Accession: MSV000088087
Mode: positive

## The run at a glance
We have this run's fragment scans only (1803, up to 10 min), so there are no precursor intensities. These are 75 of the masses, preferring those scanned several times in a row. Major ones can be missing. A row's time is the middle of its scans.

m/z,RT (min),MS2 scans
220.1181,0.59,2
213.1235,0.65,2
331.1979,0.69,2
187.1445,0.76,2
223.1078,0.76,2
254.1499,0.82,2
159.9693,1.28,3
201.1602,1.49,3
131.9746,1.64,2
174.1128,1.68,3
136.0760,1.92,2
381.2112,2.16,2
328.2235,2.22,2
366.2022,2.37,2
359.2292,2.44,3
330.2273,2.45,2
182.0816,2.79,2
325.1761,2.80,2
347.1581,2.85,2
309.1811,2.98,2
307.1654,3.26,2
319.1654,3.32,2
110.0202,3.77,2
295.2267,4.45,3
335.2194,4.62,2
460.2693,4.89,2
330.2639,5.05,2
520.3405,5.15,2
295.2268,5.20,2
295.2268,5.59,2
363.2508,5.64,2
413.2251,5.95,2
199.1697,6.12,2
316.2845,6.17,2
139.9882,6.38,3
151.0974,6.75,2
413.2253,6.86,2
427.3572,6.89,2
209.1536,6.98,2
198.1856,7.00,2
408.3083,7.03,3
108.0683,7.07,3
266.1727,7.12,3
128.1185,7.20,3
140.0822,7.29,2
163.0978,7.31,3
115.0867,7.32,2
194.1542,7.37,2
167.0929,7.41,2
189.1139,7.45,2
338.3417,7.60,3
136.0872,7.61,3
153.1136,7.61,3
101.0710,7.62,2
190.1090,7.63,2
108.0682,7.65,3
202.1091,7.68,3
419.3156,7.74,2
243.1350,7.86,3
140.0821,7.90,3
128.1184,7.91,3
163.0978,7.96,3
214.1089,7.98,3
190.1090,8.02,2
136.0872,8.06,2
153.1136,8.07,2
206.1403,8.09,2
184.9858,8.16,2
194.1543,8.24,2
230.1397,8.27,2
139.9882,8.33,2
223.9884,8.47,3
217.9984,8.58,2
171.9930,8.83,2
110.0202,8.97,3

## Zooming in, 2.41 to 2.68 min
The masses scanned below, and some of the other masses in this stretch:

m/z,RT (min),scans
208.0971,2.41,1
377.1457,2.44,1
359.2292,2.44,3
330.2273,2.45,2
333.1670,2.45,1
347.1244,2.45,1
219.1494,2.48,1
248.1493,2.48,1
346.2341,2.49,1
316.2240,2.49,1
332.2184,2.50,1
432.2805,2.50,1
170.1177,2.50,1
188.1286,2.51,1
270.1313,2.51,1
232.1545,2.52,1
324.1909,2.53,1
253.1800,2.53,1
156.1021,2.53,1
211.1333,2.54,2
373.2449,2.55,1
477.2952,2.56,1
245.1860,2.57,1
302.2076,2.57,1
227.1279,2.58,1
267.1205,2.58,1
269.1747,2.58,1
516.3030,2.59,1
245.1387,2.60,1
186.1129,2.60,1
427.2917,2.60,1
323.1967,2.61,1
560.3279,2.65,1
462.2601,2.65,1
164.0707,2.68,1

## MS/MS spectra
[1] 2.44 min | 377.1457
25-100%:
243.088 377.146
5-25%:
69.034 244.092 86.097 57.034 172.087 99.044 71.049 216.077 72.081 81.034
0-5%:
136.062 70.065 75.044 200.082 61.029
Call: [M+H]+ of Riboflavin (C17H20N4O6); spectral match. n1c2n(CC(O)C(O)C(O)CO)c3cc(C)c(C)cc3nc-2c(O)nc1=O.
Annotated peaks:
57.034 C3H5O+
61.029 C2H5O2+
69.034 C4H5O+
71.049 C4H7O+
75.044 C3H7O2+
81.034 C5H5O+
99.044 C5H7O2+
172.087 C10H10N3+
200.082 C11H10N3O+ loss of C6H11NO5
216.077 C11H10N3O2+ loss of C6H11NO4
243.088 C12H11N4O2+ loss of C5H10O4
377.146 C17H21N4O6+ (precursor)

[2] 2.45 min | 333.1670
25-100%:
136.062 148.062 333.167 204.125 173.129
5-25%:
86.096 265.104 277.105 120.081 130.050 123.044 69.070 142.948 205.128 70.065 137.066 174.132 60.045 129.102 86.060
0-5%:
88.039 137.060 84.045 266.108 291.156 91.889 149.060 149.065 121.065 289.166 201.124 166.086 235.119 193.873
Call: Ion formula probably C15H21N6O3+. (p = 0.53).
Annotated peaks:
60.045 C2H6NO+
69.070 C5H9+
70.065 C4H8N+
84.045 C4H6NO+
86.060 C4H8NO+
86.096 C5H12N+
88.039 C3H6NO2+
120.081 C8H10N+
123.044 C7H7O2+
129.102 C6H13N2O+
130.050 C5H8NO3+
136.062 C5H6N5+ loss of C10H15NO3
137.060 C8H9O2+ loss of C7H12N6O
148.062 C6H6N5+ loss of C9H15NO3
173.129 C8H17N2O2+ loss of C7H4N4O
204.125 C10H14N5+ loss of C5H7NO3
265.104 C10H13N6O3+ loss of C5H8
277.105 C11H13N6O3+ loss of C4H8
291.156 C13H19N6O2+ loss of C2H2O
333.167 C15H21N6O3+ (precursor)

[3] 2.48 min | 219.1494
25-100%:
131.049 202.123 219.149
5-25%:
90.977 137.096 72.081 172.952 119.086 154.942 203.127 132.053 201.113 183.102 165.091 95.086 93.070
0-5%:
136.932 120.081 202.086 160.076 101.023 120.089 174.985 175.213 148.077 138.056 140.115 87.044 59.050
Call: Ion C13H19N2O+, likely [M+H]+ of C13H18N2O; structure open. (p = 0.93).
Chance of each structure for C13H18N2O [M+H]+:
Cinnamoyl putrescin, NCCCCNC(=O)C=Cc1ccccc1: 0.23
N'-(1-benzofuran-3-ylmethyl)butane-1,4-diamine, NCCCCNCc1coc2ccccc12: 0.03
something else: 0.74
Annotated peaks:
72.081 C4H10N+ loss of C9H9NO
93.070 C7H9+ loss of C6H10N2O
95.086 C7H11+ loss of C6H8N2O
119.086 C9H11+ loss of C4H8N2O
120.081 C8H10N+ loss of C5H9NO
131.049 C9H7O+ loss of C4H12N2
137.096 C9H13O+ loss of C4H6N2
160.076 C10H10NO+ loss of C3H9N
202.123 C13H16NO+ loss of NH3
219.149 C13H19N2O+ (precursor)

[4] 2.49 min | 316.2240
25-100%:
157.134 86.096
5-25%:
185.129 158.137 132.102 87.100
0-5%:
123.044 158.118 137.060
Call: Ion C15H30N3O4+, likely [M+H]+ of C15H29N3O4; structure open. (p = 0.99).
Chance of each structure for C15H29N3O4 [M+H]+:
Ala-Ile-Ile, CCC(C)C(NC(=O)C(NC(=O)C(C)N)C(C)CC)C(=O)O: 0.08
Ala-Ile-Leu, CCC(C)C(NC(=O)C(C)N)C(=O)NC(CC(C)C)C(=O)O: 0.06
Ala-Leu-Ile, CCC(C)C(NC(=O)C(CC(C)C)NC(=O)C(C)N)C(=O)O: 0.05
Ala-Leu-Leu, CC(C)CC(NC(=O)C(CC(C)C)NC(=O)C(C)N)C(=O)O: 0.03
something else: 0.78
Annotated peaks:
86.096 C5H12N+
123.044 C7H7O2+
132.102 C6H14NO2+ loss of C9H16N2O2
157.134 C8H17N2O+ loss of C7H13NO3
185.129 C9H17N2O2+ loss of C6H13NO2

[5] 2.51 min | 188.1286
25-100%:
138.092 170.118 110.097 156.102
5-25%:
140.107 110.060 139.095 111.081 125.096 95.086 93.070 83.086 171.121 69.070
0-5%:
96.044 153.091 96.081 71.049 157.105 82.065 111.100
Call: Ion C9H18NO3+, likely [M+H]+ of C9H17NO3; structure open. (p = 0.99).
Annotated peaks:
69.070 C5H9+ loss of C4H9NO3
71.049 C4H7O+ loss of C5H11NO2
83.086 C6H11+ loss of C3H7NO3
93.070 C7H9+
95.086 C7H11+ loss of C2H7NO3
96.044 C5H6NO+
96.081 C6H10N+ loss of C3H8O3
110.060 C6H8NO+
110.097 C7H12N+ loss of C2H6O3
111.081 C7H11O+ loss of C2H7NO2
125.096 C8H13O+ loss of CH5NO2
138.092 C8H12NO+
140.107 C8H14NO+ loss of CH4O2
153.091 C9H13O2+ loss of H2O + NH3
156.102 C8H14NO2+ loss of CH4O
170.118 C9H16NO2+ loss of H2O

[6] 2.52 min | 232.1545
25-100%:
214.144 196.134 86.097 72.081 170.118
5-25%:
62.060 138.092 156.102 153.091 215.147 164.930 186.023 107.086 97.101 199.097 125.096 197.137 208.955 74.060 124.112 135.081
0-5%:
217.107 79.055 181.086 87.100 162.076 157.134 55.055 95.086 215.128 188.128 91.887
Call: Composition C11H22NO4+; not identified further. (p = 0.99).
Annotated peaks:
62.060 C2H8NO+ loss of C9H14O3
72.081 C4H10N+ loss of C7H12O4
74.060 C3H8NO+ loss of C8H14O3
79.055 C6H7+
86.097 C5H12N+ loss of C6H10O4
97.101 C7H13+ loss of C4H9NO4
107.086 C8H11+
124.112 C8H14N+ loss of C3H8O4
125.096 C8H13O+ loss of C3H9NO3
135.081 C9H11O+
138.092 C8H12NO+
153.091 C9H13O2+
156.102 C8H14NO2+ loss of C3H8O2
170.118 C9H16NO2+ loss of C2H6O2
196.134 C11H18NO2+ loss of 2 H2O
214.144 C11H20NO3+ loss of H2O

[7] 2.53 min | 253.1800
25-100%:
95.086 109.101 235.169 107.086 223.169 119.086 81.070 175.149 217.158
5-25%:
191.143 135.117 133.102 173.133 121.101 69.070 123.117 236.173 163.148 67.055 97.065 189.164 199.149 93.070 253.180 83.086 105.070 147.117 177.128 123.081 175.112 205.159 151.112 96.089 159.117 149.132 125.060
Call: Composition C15H25O3+; not identified further. (p = 1.00).
Annotated peaks:
67.055 C5H7+ loss of C10H18O3
69.070 C5H9+ loss of C10H16O3
81.070 C6H9+ loss of C9H16O3
83.086 C6H11+ loss of C9H14O3
93.070 C7H9+ loss of C8H16O3
95.086 C7H11+ loss of C8H14O3
97.065 C6H9O+ loss of C9H16O2
105.070 C8H9+ loss of C7H16O3
107.086 C8H11+ loss of C7H14O3
109.101 C8H13+ loss of C7H12O3
119.086 C9H11+ loss of C6H14O3
121.101 C9H13+ loss of C6H12O3
123.081 C8H11O+ loss of C7H14O2
123.117 C9H15+ loss of C6H10O3
125.060 C7H9O2+ loss of C8H16O
133.102 C10H13+ loss of C5H12O3
135.117 C10H15+ loss of C5H10O3
147.117 C11H15+ loss of C4H10O3
149.132 C11H17+ loss of C4H8O3
151.112 C10H15O+ loss of C5H10O2
159.117 C12H15+
163.148 C12H19+ loss of C3H6O3
173.133 C13H17+
175.112 C12H15O+
175.149 C13H19+ loss of C2H6O3
177.128 C12H17O+ loss of C3H8O2
189.164 C14H21+ loss of CH2O2 + H2O
191.143 C13H19O+ loss of C2H6O2
199.149 C15H19+ loss of 3 H2O
205.159 C14H21O+ loss of CH4O2
217.158 C15H21O+ loss of 2 H2O
223.169 C14H23O2+ loss of CH2O
235.169 C15H23O2+ loss of H2O
253.180 C15H25O3+ (precursor)

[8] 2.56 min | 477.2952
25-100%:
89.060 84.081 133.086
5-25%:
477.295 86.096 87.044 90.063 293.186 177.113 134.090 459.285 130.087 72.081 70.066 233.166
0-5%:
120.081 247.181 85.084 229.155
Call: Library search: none. Ranked ion formulas (unconfirmed): C26H41N2O6+, score 0.65. The first would be C26H40N2O6 as [M+H]+. If C26H41N2O6+: fragments: 459.285 C26H39N2O5+, 293.186 C16H25N2O3+, 233.166 C14H21N2O+, 130.087 C6H12NO2+, 120.081 C8H10N+, 87.044 C4H7O2+, 86.096 C5H12N+, 84.081 C5H10N+, 72.081 C4H10N+, 70.066 C4H8N+.

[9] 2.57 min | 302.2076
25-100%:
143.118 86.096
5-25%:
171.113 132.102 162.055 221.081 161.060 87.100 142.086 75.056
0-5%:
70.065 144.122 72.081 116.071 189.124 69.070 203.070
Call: Ion C14H28N3O4+, likely [M+H]+ of C14H27N3O4; structure open. (p = 0.97).
Chance of each structure for C14H27N3O4 [M+H]+:
Gly-Ile-Ile, CCC(C)C(NC(=O)C(NC(=O)CN)C(C)CC)C(=O)O: 0.17
Gly-Leu-Ile, CCC(C)C(NC(=O)C(CC(C)C)NC(=O)CN)C(=O)O: 0.05
Gly-Ile-Leu, CCC(C)C(NC(=O)CN)C(=O)NC(CC(C)C)C(=O)O: 0.04
something else: 0.74
Annotated peaks:
70.065 C4H8N+
72.081 C4H10N+
75.056 C2H7N2O+
86.096 C5H12N+
116.071 C5H10NO2+ loss of C9H18N2O2
132.102 C6H14NO2+ loss of C8H14N2O2
142.086 C7H12NO2+ loss of C7H16N2O2
143.118 C7H15N2O+ loss of C7H13NO3
161.060 C10H9O2+
162.055 C9H8NO2+
171.113 C8H15N2O2+ loss of C6H13NO2

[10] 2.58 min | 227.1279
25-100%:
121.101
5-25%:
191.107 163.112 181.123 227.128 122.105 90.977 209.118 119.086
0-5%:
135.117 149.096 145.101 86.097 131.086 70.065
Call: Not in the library, but it fragments like 2-Methyl-3-methoxy-4-phenylbutyric acid (COC(Cc1ccccc1)C(C)C(=O)O) offset by +18.0106 = +H2O. 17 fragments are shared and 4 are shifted. That gives C12H19O4+. The scaffold is a hypothesis.
Annotated peaks:
119.086 C9H11+ loss of C3H8O4
121.101 C9H13+ loss of C3H6O4
131.086 C10H11+
135.117 C10H15+ loss of C2H4O4
145.101 C11H13+
149.096 C10H13O+ loss of C2H6O3
163.112 C11H15O+ loss of CH2O2 + H2O
181.123 C11H17O2+ loss of CH2O2
191.107 C12H15O2+ loss of 2 H2O
209.118 C12H17O3+ loss of H2O
227.128 C12H19O4+ (precursor)

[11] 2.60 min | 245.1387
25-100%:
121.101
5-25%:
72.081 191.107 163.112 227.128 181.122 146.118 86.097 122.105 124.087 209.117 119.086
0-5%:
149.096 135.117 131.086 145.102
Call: Ion C12H21O5+, likely [M+H]+ of C12H20O5; structure open. (p = 0.98).
Annotated peaks:
119.086 C9H11+
121.101 C9H13+ loss of C3H8O5
149.096 C10H13O+
163.112 C11H15O+
181.122 C11H17O2+ loss of CH2O2 + H2O
191.107 C12H15O2+ loss of 3 H2O
209.117 C12H17O3+ loss of 2 H2O
227.128 C12H19O4+ loss of H2O

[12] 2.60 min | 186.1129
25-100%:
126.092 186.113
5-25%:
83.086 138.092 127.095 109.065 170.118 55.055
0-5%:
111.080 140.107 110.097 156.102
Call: Ion C9H16NO3+, likely [M+H]+ of C9H15NO3; structure open. (p = 0.90).
Annotated peaks:
55.055 C4H7+ loss of C5H9NO3
83.086 C6H11+ loss of C3H5NO3
109.065 C7H9O+ loss of C2H7NO2
126.092 C7H12NO+ loss of C2H4O2
138.092 C8H12NO+ loss of CH4O2
186.113 C9H16NO3+ (precursor)

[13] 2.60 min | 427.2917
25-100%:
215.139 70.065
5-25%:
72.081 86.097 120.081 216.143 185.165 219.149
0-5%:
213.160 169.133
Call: Ion C21H39N4O5+, likely [M+H]+ of C21H38N4O5; structure open. (p = 0.99).
Chance of each structure for C21H38N4O5 [M+H]+:
CC(C)CC(NC(=O)C(N)C(C)C)C(=O)N1CCCC1C(=O)NC(C(=O)O)C(C)C: 0.15
CCC(C)C(NC(=O)C(N)C(C)C)C(=O)N1CCCC1C(=O)NC(C(=O)O)C(C)C (in silico): 0.07
something else: 0.78
Annotated peaks:
70.065 C4H8N+
72.081 C4H10N+
86.097 C5H12N+
120.081 C8H10N+
185.165 C10H21N2O+
215.139 C10H19N2O3+
219.149 C13H19N2O+

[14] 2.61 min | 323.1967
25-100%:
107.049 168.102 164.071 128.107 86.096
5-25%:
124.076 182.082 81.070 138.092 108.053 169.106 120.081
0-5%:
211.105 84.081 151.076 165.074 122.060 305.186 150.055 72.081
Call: Ion C17H27N2O4+, likely [M+H]+ of C17H26N2O4; structure open. (p = 0.73).
Chance of each structure for C17H26N2O4 [M+H]+:
CCC(C)C(NC(C)=O)C(=O)NC(CO)Cc1ccc(O)cc1 (in silico): 0.05
CC(=O)NC(CC(C)C)C(=O)NC(CO)Cc1ccc(O)cc1 (in silico): 0.05
something else: 0.90
Annotated peaks:
81.070 C6H9+
86.096 C5H12N+
107.049 C7H7O+
120.081 C8H10N+
124.076 C7H10NO+ loss of C10H17NO3
128.107 C7H14NO+ loss of C10H13NO3
138.092 C8H12NO+ loss of C9H15NO3
164.071 C9H10NO2+ loss of C8H17NO2
168.102 C9H14NO2+ loss of C8H13NO2
182.082 C9H12NO3+ loss of C8H15NO

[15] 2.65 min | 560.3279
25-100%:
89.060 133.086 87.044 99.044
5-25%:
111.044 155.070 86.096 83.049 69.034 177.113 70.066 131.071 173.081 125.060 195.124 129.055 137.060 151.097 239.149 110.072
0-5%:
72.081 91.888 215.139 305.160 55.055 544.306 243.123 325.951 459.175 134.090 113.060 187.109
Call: Ion C24H50NO13+, likely [M+NH4]+ of C24H46O13; structure open. (p = 0.96).
Annotated peaks:
69.034 C4H5O+
83.049 C5H7O+
87.044 C4H7O2+
89.060 C4H9O2+
99.044 C5H7O2+
111.044 C6H7O2+
125.060 C7H9O2+
129.055 C6H9O3+
131.071 C6H11O3+
133.086 C6H13O3+
137.060 C8H9O2+
151.097 C6H15O4+
155.070 C8H11O3+
173.081 C8H13O4+
177.113 C8H17O4+
195.124 C8H19O5+
239.149 C10H23O6+

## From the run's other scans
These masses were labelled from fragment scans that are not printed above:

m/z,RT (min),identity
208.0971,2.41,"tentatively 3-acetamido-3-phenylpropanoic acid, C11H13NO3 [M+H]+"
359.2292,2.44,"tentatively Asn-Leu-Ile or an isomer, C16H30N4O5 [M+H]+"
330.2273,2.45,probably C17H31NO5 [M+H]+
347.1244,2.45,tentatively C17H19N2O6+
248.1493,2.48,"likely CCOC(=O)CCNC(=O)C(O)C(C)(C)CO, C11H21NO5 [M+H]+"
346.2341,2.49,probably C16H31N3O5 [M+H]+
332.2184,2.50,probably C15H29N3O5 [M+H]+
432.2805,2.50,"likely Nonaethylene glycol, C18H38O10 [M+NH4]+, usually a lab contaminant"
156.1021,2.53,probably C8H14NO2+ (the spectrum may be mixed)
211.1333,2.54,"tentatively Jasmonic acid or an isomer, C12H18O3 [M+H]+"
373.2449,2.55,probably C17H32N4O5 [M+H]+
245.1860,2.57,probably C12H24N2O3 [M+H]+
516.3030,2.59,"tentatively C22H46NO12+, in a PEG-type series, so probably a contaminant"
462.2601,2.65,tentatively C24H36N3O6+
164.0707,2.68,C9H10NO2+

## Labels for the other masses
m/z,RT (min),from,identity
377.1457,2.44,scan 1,"putatively Riboflavin, C17H20N4O6 [M+H]+"
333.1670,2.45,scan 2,tentatively C15H21N6O3+
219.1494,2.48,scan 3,probably C13H18N2O [M+H]+
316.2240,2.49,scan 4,probably C15H29N3O4 [M+H]+
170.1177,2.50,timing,probably [M+H-H2O]+ of the molecule that gives 188.1286 (C9H17NO3)
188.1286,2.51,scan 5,probably C9H17NO3 [M+H]+
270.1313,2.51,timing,probably [M+Na]+ of the molecule that gives 248.1493 (likely CCOC(=O)CCNC(=O)C(O)C(C)(C)CO)
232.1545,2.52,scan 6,C11H22NO4+
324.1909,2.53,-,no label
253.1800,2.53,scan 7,C15H25O3+
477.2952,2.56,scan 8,no label
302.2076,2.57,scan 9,probably C14H27N3O4 [M+H]+
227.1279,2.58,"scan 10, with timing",probably [M+H-H2O]+ of the molecule that gives 245.1387 (C12H20O5)
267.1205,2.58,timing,probably [M+Na]+ of the molecule that gives 245.1387 (C12H20O5)
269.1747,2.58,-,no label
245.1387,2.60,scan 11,probably C12H20O5 [M+H]+
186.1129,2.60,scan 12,probably C9H15NO3 [M+H]+
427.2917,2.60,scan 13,probably C21H38N4O5 [M+H]+
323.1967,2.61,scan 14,probably C17H26N2O4 [M+H]+
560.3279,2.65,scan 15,"probably C24H46O13 [M+NH4]+, in a PEG-type series, so probably a contaminant"

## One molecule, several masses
- At 2.48 min, 2 masses probably come from one molecule, likely CCOC(=O)CCNC(=O)C(O)C(C)(C)CO (C11H21NO5): 248.1493 [M+H]+ and 270.1313 [M+Na]+.
- At 2.51 min, 2 masses probably come from one molecule, C9H17NO3: 188.1286 [M+H]+ and 170.1177 [M+H-H2O]+.
- At 2.60 min, 3 masses probably come from one molecule, C12H20O5: 245.1387 [M+H]+, 267.1205 [M+Na]+ and 227.1279 [M+H-H2O]+.